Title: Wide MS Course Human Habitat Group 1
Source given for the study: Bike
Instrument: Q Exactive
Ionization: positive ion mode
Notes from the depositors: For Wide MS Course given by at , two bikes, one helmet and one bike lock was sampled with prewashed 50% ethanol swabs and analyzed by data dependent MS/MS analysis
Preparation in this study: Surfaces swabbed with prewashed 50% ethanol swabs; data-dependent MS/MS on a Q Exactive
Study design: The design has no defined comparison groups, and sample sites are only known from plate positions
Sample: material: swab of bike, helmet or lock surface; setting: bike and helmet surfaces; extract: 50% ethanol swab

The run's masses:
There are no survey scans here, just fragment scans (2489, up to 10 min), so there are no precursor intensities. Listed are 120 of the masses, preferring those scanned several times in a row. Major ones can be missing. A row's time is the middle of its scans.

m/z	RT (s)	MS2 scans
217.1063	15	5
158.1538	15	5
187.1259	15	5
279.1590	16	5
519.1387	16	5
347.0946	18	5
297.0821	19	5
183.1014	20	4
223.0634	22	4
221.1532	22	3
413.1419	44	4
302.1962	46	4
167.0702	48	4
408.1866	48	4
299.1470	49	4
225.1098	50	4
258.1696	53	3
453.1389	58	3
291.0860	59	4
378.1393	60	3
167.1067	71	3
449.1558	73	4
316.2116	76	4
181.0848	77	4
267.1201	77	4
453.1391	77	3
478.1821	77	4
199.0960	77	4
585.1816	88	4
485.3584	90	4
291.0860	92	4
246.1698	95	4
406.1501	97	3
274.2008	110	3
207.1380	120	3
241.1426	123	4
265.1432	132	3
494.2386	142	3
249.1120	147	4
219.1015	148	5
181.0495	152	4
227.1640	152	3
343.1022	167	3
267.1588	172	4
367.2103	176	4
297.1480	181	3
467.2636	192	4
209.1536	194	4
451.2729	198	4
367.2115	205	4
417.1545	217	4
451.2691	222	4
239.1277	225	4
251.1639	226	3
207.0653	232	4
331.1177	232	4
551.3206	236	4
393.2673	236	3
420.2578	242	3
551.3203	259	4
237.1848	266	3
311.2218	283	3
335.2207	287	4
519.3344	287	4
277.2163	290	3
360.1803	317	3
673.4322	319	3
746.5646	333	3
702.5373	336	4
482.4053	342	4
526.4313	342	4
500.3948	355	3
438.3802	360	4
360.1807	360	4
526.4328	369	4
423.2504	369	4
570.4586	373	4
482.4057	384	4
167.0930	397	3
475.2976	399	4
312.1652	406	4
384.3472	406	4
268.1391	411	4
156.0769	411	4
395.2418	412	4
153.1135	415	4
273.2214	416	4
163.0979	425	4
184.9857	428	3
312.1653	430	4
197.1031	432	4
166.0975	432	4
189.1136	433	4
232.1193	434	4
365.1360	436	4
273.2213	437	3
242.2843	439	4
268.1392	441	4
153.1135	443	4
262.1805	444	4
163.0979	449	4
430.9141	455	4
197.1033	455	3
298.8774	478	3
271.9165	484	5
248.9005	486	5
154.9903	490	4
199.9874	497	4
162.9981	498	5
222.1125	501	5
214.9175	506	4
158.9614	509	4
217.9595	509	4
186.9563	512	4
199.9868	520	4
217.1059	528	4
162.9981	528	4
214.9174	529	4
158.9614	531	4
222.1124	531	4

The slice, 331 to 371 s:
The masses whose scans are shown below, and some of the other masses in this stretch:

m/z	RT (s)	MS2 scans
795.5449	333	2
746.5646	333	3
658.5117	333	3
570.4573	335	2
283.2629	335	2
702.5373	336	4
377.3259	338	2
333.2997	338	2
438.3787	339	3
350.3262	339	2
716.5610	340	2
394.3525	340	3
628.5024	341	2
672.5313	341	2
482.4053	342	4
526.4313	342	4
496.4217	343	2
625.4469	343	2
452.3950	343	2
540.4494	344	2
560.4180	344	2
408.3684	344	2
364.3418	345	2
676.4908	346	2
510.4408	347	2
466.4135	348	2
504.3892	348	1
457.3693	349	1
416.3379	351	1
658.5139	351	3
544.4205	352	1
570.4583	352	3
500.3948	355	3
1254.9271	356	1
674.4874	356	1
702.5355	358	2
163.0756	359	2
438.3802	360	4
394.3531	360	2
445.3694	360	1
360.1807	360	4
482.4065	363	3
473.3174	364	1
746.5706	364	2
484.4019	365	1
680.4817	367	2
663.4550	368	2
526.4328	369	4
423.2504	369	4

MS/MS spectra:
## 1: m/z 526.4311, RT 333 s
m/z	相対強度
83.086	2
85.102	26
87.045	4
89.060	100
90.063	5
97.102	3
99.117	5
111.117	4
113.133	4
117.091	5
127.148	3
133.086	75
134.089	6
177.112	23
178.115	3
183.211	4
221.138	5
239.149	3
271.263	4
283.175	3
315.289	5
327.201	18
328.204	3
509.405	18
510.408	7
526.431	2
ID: C27H60NO8+; most likely C27H56O8 as [M+NH4]+. No structure assigned.
Peak formulas, by exact mass: 526.431 = C27H60NO8+ (precursor) | 509.405 = C27H57O8+ (NH3 lost) | 327.201 = C14H31O8+ | 183.211 = C13H27+ | 117.091 = C6H13O2+ | 113.133 = C8H17+ | 99.117 = C7H15+ | 85.102 = C6H13+
Ranked candidates for C27H56O8 [M+NH4]+: CCCCCCCCCCCCCOCCOCCOCCOCCOCCOCCOCCO: 0.19 | CCCCCCCCCCCC(C)OCCOCCOCCOCCOCCOCCOCCO (in silico): 0.10 | something else: 0.71

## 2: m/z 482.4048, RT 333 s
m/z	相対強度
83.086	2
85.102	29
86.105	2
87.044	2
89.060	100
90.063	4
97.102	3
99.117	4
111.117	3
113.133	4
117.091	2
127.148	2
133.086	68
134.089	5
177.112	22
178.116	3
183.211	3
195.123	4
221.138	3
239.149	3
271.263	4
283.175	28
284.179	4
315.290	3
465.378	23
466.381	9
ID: C25H56NO7+; most likely C25H52O7 as [M+NH4]+. No structure assigned.
Peak formulas, by exact mass: 465.378 = C25H53O7+ (NH3 lost) | 283.175 = C12H27O7+ | 113.133 = C8H17+ | 99.117 = C7H15+ | 85.102 = C6H13+

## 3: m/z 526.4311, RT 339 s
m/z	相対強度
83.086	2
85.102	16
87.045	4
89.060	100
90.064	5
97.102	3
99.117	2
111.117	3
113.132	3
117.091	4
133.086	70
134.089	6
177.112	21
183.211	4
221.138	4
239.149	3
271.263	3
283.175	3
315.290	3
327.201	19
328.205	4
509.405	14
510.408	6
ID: C27H60NO8+; most likely C27H56O8 as [M+NH4]+. No structure assigned. Likely class: Organooxygen compounds.
Peak formulas, by exact mass: 509.405 = C27H57O8+ (NH3 lost) | 327.201 = C14H31O8+ | 117.091 = C6H13O2+ | 85.102 = C6H13+
Ranked candidates for C27H56O8 [M+NH4]+: CCCCCCCCCCCCCOCCOCCOCCOCCOCCOCCOCCO: 0.19 | CCCCCCCCCCCC(C)OCCOCCOCCOCCOCCOCCOCCO (in silico): 0.10 | something else: 0.71

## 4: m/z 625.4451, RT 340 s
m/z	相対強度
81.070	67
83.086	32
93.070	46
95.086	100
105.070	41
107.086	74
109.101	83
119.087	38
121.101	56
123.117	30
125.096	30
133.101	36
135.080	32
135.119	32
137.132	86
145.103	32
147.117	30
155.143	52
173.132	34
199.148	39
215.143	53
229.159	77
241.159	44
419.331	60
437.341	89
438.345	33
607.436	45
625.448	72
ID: Ion C39H61O6+; neutral C39H60O6, RDBE 10; structure open.
Peak formulas, by exact mass: 625.448 = C39H61O6+ (precursor) | 607.436 = C39H59O5+ (H2O lost) | 437.341 = C30H45O2+ | 419.331 = C30H43O+ | 241.159 = C17H21O+ | 229.159 = C16H21O+ | 215.143 = C15H19O+ | 199.148 = C15H19+ | 173.132 = C13H17+ | 155.143 = C10H19O+ | 147.117 = C11H15+ | 137.132 = C10H17+ | 123.117 = C9H15+ | 109.101 = C8H13+ | 107.086 = C8H11+ | 105.070 = C8H9+ | 95.086 = C7H11+ | 93.070 = C7H9+ | 83.086 = C6H11+ | 81.070 = C6H9+

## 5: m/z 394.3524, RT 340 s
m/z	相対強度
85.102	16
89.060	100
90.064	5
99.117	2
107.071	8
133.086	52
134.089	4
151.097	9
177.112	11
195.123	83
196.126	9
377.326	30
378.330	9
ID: C21H48NO5+; most likely C21H44O5 as [M+NH4]+. No structure assigned.
Peak formulas, by exact mass: 377.326 = C21H45O5+ (NH3 lost) | 195.123 = C8H19O5+ | 151.097 = C6H15O4+ | 107.071 = C4H11O3+ | 85.102 = C6H13+

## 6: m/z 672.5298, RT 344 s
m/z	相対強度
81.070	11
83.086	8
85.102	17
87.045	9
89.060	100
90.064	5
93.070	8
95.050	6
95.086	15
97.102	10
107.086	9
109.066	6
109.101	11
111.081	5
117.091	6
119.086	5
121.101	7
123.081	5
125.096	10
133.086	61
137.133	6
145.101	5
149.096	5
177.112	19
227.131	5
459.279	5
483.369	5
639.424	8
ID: C34H74NO11+; most likely C34H70O11 as [M+NH4]+. No structure assigned.
Peak formulas, by exact mass: 459.279 = C20H43O11+ | 177.112 = C8H17O4+ | 145.101 = C11H13+ | 137.133 = C10H17+ | 119.086 = C9H11+ | 117.091 = C6H13O2+ | 111.081 = C7H11O+ | 109.101 = C8H13+ | 107.086 = C8H11+ | 97.102 = C7H13+ | 95.086 = C7H11+ | 95.050 = C6H7O+ | 93.070 = C7H9+ | 89.060 = C4H9O2+ | 87.045 = C4H7O2+ | 85.102 = C6H13+ | 83.086 = C6H11+ | 81.070 = C6H9+
Ranked candidates for C34H70O11 [M+NH4]+: CCCCCCCCCCCCCCOCCOCCOCCOCCOCCOCCOCCOCCOCCOCCO: 0.50 | something else: 0.50

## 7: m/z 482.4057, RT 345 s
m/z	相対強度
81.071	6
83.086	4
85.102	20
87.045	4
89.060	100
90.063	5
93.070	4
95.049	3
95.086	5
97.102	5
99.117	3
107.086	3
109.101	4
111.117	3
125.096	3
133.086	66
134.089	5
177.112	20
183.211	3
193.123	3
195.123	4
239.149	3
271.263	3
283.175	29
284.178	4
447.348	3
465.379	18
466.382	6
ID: C25H56NO7+; most likely C25H52O7 as [M+NH4]+. No structure assigned.
Peak formulas, by exact mass: 465.379 = C25H53O7+ (NH3 lost) | 283.175 = C12H27O7+ | 97.102 = C7H13+ | 95.086 = C7H11+ | 85.102 = C6H13+ | 81.071 = C6H9+

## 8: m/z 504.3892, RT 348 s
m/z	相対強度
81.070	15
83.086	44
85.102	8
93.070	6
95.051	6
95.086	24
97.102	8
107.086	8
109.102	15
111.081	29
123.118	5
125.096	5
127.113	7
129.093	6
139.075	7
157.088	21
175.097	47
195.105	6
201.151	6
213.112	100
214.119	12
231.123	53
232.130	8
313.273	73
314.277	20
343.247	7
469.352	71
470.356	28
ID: The ion is C27H54NO7+. Likely class: Glycerolipids.
Peak formulas, by exact mass: 469.352 = C27H49O6+ (H2O + NH3 lost) | 343.247 = C19H35O5+ | 313.273 = C19H37O3+ | 231.123 = C11H19O5+ | 213.112 = C11H17O4+ | 175.097 = C8H15O4+ | 157.088 = C11H11N+• | 139.075 = C8H11O2+ | 111.081 = C7H11O+ | 109.102 = C8H13+ | 107.086 = C8H11+ | 97.102 = C7H13+ | 95.086 = C7H11+ | 93.070 = C7H9+ | 85.102 = C6H13+ | 83.086 = C6H11+ | 81.070 = C6H9+

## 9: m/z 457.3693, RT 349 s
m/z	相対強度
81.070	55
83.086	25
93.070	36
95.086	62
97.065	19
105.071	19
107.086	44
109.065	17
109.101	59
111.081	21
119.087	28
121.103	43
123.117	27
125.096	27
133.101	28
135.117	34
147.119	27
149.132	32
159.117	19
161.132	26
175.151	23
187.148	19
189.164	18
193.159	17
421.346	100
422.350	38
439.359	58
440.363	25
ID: C30H49O3+; most likely C30H48O3 as [M+H]+. No structure assigned.
Peak formulas, by exact mass: 439.359 = C30H47O2+ (H2O lost) | 421.346 = C30H45O+ (2 H2O lost) | 193.159 = C13H21O+ | 189.164 = C14H21+ | 187.148 = C14H19+ | 161.132 = C12H17+ | 159.117 = C12H15+ | 149.132 = C11H17+ | 135.117 = C10H15+ | 123.117 = C9H15+ | 111.081 = C7H11O+ | 109.101 = C8H13+ | 109.065 = C7H9O+ | 107.086 = C8H11+ | 97.065 = C6H9O+ | 95.086 = C7H11+ | 93.070 = C7H9+ | 83.086 = C6H11+ | 81.070 = C6H9+
Ranked candidates for C30H48O3 [M+H]+: Oleanolic acid, CC1(C)CCC2(C(=O)O)CCC3(C)C(=CCC4C5(C)CCC(O)C(C)(C)C5CCC43C)C2C1: 0.12 | something else: 0.88

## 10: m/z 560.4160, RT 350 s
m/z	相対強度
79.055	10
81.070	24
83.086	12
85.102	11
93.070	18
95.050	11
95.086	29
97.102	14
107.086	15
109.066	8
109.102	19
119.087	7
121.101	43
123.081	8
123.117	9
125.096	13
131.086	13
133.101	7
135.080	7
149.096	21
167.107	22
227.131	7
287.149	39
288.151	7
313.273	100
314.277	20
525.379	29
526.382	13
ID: C30H58NO8+; most likely C30H54O8 as [M+NH4]+. No structure assigned.
Peak formulas, by exact mass: 525.379 = C30H53O7+ (H2O + NH3 lost) | 313.273 = C19H37O3+ | 287.149 = C14H23O6+ | 167.107 = C10H15O2+ | 131.086 = C10H11+ | 123.117 = C9H15+ | 109.102 = C8H13+ | 107.086 = C8H11+ | 97.102 = C7H13+ | 95.086 = C7H11+ | 95.050 = C6H7O+ | 93.070 = C7H9+ | 85.102 = C6H13+ | 83.086 = C6H11+ | 81.070 = C6H9+ | 79.055 = C6H7+

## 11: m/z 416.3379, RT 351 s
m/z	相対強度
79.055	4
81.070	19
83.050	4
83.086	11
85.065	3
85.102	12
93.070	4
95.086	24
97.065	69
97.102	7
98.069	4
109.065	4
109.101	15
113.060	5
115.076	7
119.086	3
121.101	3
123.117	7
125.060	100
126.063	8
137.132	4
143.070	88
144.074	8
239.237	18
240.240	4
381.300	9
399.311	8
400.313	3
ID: C23H46NO5+; most likely C23H42O5 as [M+NH4]+. No structure assigned.
Peak formulas, by exact mass: 399.311 = C23H43O5+ (NH3 lost) | 381.300 = C23H41O4+ (H2O + NH3 lost) | 239.237 = C16H31O+ | 143.070 = C7H11O3+ | 137.132 = C10H17+ | 125.060 = C7H9O2+ | 123.117 = C9H15+ | 115.076 = C6H11O2+ | 113.060 = C6H9O2+ | 109.101 = C8H13+ | 97.102 = C7H13+ | 97.065 = C6H9O+ | 95.086 = C7H11+ | 93.070 = C7H9+ | 85.102 = C6H13+ | 83.086 = C6H11+ | 81.070 = C6H9+ | 79.055 = C6H7+

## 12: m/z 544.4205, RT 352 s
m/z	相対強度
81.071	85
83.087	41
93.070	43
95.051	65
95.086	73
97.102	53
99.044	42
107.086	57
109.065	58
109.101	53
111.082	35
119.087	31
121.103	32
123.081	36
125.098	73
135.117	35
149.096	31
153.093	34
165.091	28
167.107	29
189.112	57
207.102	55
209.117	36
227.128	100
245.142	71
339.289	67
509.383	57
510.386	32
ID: The ion is C30H58NO7+.
Peak formulas, by exact mass: 509.383 = C30H53O6+ (H2O + NH3 lost) | 339.289 = C21H39O3+ | 245.142 = C15H19NO2+• | 227.128 = C12H19O4+ | 209.117 = C12H17O3+ | 207.102 = C12H15O3+ | 189.112 = C9H17O4+ | 167.107 = C10H15O2+ | 165.091 = C10H13O2+ | 135.117 = C10H15+ | 109.101 = C8H13+ | 109.065 = C7H9O+ | 107.086 = C8H11+ | 99.044 = C5H7O2+ | 97.102 = C7H13+ | 95.086 = C7H11+ | 93.070 = C7H9+ | 81.071 = C6H9+

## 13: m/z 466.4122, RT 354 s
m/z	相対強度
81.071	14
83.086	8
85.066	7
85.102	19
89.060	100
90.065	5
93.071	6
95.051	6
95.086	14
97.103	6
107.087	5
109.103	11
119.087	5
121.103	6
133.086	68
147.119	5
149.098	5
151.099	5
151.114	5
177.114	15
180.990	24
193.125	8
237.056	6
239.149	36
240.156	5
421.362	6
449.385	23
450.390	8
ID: C25H56NO6+; most likely C25H52O6 as [M+NH4]+. No structure assigned.
Peak formulas, by exact mass: 449.385 = C25H53O6+ (NH3 lost) | 239.149 = C10H23O6+ | 95.086 = C7H11+ | 85.102 = C6H13+ | 83.086 = C6H11+
Ranked candidates for C25H52O6 [M+NH4]+: CCCCCCCCCCCCCCCOCCOCCOCCOCCOCCO: 0.53 | something else: 0.47

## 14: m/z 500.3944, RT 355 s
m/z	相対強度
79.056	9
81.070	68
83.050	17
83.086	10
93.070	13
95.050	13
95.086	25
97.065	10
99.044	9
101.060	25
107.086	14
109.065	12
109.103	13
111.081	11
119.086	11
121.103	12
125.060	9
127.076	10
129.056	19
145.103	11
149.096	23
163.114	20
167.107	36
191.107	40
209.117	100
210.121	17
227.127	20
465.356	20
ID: C28H54NO6+; most likely C28H50O6 as [M+NH4]+. No structure assigned.
Peak formulas, by exact mass: 465.356 = C28H49O5+ (H2O + NH3 lost) | 227.127 = C12H19O4+ | 209.117 = C12H17O3+ | 191.107 = C12H15O2+ | 167.107 = C10H15O2+ | 127.076 = C7H11O2+ | 125.060 = C7H9O2+ | 119.086 = C9H11+ | 111.081 = C7H11O+ | 109.065 = C7H9O+ | 107.086 = C8H11+ | 101.060 = C5H9O2+ | 99.044 = C5H7O2+ | 97.065 = C6H9O+ | 95.086 = C7H11+ | 95.050 = C6H7O+ | 93.070 = C7H9+ | 83.086 = C6H11+ | 83.050 = C5H7O+ | 81.070 = C6H9+

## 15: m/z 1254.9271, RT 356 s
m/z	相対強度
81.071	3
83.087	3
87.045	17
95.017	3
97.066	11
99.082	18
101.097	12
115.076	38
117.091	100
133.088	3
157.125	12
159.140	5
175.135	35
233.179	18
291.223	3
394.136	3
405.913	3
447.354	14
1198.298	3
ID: The ion is C63H132NO22+.
Peak formulas, by exact mass: 233.179 = C15H23NO+• | 175.135 = C12H17N+• | 117.091 = C6H13O2+ | 115.076 = C6H11O2+ | 87.045 = C4H7O2+

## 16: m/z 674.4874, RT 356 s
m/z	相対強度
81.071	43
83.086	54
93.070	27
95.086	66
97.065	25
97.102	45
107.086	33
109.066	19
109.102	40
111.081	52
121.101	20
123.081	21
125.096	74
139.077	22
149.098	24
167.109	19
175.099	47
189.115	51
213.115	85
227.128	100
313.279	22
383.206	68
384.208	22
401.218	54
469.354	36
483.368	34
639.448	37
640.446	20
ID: The ion is C36H68NO10+.
Peak formulas, by exact mass: 639.448 = C36H63O9+ (H2O + NH3 lost) | 483.368 = C28H51O6+ | 469.354 = C27H49O6+ | 401.218 = C20H33O8+ | 227.128 = C12H19O4+ | 213.115 = C14H15NO+• | 189.115 = C12H15NO+• | 175.099 = C11H13NO+• | 111.081 = C7H11O+ | 109.102 = C8H13+ | 107.086 = C8H11+ | 97.102 = C7H13+ | 97.065 = C6H9O+ | 95.086 = C7H11+ | 93.070 = C7H9+ | 83.086 = C6H11+ | 81.071 = C6H9+

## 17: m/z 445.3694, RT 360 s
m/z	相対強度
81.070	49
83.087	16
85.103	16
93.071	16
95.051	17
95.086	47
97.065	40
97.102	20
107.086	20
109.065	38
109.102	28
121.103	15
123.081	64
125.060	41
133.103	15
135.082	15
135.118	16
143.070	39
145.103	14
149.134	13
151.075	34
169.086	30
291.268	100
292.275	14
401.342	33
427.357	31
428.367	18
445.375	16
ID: The ion is C29H49O3+.
Peak formulas, by exact mass: 427.357 = C29H47O2+ (H2O lost) | 401.342 = C27H45O2+ (C2H4O lost) | 291.268 = C20H35O+ | 169.086 = C9H13O3+ | 151.075 = C9H11O2+ | 143.070 = C7H11O3+ | 125.060 = C7H9O2+ | 109.102 = C8H13+ | 109.065 = C7H9O+ | 107.086 = C8H11+ | 97.102 = C7H13+ | 97.065 = C6H9O+ | 95.086 = C7H11+ | 81.070 = C6H9+

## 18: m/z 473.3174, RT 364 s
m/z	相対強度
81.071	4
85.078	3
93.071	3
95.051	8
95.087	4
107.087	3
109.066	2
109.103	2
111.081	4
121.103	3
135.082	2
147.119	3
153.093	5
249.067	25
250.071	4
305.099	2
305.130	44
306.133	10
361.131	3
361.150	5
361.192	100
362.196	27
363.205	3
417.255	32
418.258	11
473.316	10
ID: C29H46O3P+; most likely C29H45O3P as [M+H]+. No structure assigned.
Peak formulas, by exact mass: 473.316 = C29H46O3P+ (precursor) | 417.255 = C25H38O3P+ (C4H8 lost) | 361.192 = C21H30O3P+ | 305.130 = C17H22O3P+ | 249.067 = C13H14O3P+
Ranked candidates for C29H45O3P [M+H]+: CC(C)(C)c1ccc(OP(C)(=O)Oc2ccc(C(C)(C)C)cc2C(C)(C)C)c(C(C)(C)C)c1: 0.25 | bis(2,4-ditert-butylphenyl) methyl phosphite, COP(Oc1ccc(C(C)(C)C)cc1C(C)(C)C)Oc1ccc(C(C)(C)C)cc1C(C)(C)C: 0.14 | Cc1cc(C(C)(C)C)c(OP(O)Oc2ccc(C(C)(C)C)cc2C(C)(C)C)c(C(C)(C)C)c1: 0.11 | something else: 0.50

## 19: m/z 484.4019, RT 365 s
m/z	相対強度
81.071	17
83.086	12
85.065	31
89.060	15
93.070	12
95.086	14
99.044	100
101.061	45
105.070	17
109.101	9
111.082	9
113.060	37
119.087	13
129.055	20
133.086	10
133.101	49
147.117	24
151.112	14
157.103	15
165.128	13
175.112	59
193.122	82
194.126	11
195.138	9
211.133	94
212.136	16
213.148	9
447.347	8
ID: C28H54NO5+; most likely C28H50O5 as [M+NH4]+. No structure assigned.
Peak formulas, by exact mass: 213.148 = C12H21O3+ | 211.133 = C12H19O3+ | 195.138 = C12H19O2+ | 193.122 = C12H17O2+ | 175.112 = C12H15O+ | 165.128 = C11H17O+ | 151.112 = C10H15O+ | 147.117 = C11H15+ | 129.055 = C6H9O3+ | 113.060 = C6H9O2+ | 109.101 = C8H13+ | 105.070 = C8H9+ | 99.044 = C5H7O2+ | 95.086 = C7H11+ | 93.070 = C7H9+ | 85.065 = C5H9O+ | 83.086 = C6H11+ | 81.071 = C6H9+

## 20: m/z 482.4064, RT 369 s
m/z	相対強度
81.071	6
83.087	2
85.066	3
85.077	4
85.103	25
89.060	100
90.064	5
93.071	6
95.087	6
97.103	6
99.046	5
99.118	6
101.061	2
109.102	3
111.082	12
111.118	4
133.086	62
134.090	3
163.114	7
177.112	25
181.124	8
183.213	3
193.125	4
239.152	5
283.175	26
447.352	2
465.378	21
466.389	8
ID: C25H56NO7+; most likely C25H52O7 as [M+NH4]+. No structure assigned. Likely class: Organooxygen compounds.
Peak formulas, by exact mass: 465.378 = C25H53O7+ (NH3 lost) | 283.175 = C12H27O7+ | 111.118 = C8H15+

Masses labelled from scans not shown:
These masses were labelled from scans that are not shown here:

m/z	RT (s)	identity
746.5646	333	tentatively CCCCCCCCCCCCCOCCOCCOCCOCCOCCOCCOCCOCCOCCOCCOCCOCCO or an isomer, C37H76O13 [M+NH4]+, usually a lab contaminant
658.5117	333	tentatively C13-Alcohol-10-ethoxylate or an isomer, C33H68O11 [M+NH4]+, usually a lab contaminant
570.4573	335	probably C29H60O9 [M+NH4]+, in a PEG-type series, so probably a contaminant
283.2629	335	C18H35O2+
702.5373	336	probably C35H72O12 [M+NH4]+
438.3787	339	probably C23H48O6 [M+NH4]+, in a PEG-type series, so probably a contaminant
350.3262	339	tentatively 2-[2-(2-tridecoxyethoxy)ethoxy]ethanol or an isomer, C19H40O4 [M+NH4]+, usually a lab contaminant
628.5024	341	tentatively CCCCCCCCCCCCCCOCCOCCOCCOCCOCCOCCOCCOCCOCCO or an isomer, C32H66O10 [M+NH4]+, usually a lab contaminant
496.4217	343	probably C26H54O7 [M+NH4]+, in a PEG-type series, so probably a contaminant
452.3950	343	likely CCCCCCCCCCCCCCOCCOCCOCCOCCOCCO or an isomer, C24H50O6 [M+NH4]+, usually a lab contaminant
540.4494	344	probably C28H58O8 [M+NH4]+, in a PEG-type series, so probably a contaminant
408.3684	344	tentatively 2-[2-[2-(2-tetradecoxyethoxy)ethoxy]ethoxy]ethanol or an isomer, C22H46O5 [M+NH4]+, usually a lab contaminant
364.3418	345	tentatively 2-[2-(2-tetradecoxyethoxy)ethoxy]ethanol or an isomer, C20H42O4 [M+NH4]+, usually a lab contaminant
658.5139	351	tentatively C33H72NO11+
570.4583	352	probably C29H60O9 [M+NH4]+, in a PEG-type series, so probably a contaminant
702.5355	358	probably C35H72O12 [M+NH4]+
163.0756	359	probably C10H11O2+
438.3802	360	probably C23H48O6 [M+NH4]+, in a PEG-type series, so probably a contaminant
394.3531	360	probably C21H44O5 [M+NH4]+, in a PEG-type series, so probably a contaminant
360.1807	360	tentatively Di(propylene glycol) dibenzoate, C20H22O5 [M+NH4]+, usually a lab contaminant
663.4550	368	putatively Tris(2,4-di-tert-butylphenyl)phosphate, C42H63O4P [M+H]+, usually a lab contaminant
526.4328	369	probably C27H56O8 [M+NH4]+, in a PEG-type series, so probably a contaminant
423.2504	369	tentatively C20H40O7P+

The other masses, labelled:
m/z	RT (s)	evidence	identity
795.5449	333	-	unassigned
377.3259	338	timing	probably [M+H]+ of the molecule that gives 394.3525 (C21H44O5), in a PEG-type series, so probably a contaminant
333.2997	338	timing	probably [M+H]+ of the molecule that gives 350.3262 (tentatively 2-[2-(2-tridecoxyethoxy)ethoxy]ethanol or an isomer), usually a lab contaminant
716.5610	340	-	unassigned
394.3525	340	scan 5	probably C21H44O5 [M+NH4]+, in a PEG-type series, so probably a contaminant
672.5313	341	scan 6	probably C34H70O11 [M+NH4]+
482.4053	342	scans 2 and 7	probably C25H52O7 [M+NH4]+, in a PEG-type series, so probably a contaminant
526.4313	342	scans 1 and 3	probably C27H56O8 [M+NH4]+, in a PEG-type series, so probably a contaminant
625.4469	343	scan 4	C39H61O6+
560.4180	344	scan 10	probably C30H54O8 [M+NH4]+
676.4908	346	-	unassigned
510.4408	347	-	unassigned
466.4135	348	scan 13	probably C25H52O6 [M+NH4]+
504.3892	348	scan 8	C27H54NO7+
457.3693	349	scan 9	probably C30H48O3 [M+H]+
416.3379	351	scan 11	probably C23H42O5 [M+NH4]+
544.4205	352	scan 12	C30H58NO7+
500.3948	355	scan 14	probably C28H50O6 [M+NH4]+
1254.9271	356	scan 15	C63H132NO22+
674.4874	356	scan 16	C36H68NO10+
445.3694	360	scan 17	C29H49O3+
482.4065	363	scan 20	probably C25H52O7 [M+NH4]+, in a PEG-type series, so probably a contaminant
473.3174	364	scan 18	probably C29H45O3P [M+H]+
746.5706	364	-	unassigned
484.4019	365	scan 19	probably C28H50O5 [M+NH4]+
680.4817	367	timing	probably [M+NH4]+ of the molecule that gives 663.4550 (putatively Tris(2,4-di-tert-butylphenyl)phosphate), usually a lab contaminant

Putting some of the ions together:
- At 339 s, 2 masses probably come from one molecule, tentatively 2-[2-(2-tridecoxyethoxy)ethoxy]ethanol or an isomer (C19H40O4), usually a lab contaminant: 350.3262 [M+NH4]+ and 333.2997 [M+H]+.
- At 340 s, 2 masses probably come from one molecule, C21H44O5, in a PEG-type series, so probably a contaminant: 394.3525 [M+NH4]+ and 377.3259 [M+H]+.
- At 368 s, 2 masses probably come from one molecule, putatively Tris(2,4-di-tert-butylphenyl)phosphate (C42H63O4P), usually a lab contaminant: 663.4550 [M+H]+ and 680.4817 [M+NH4]+.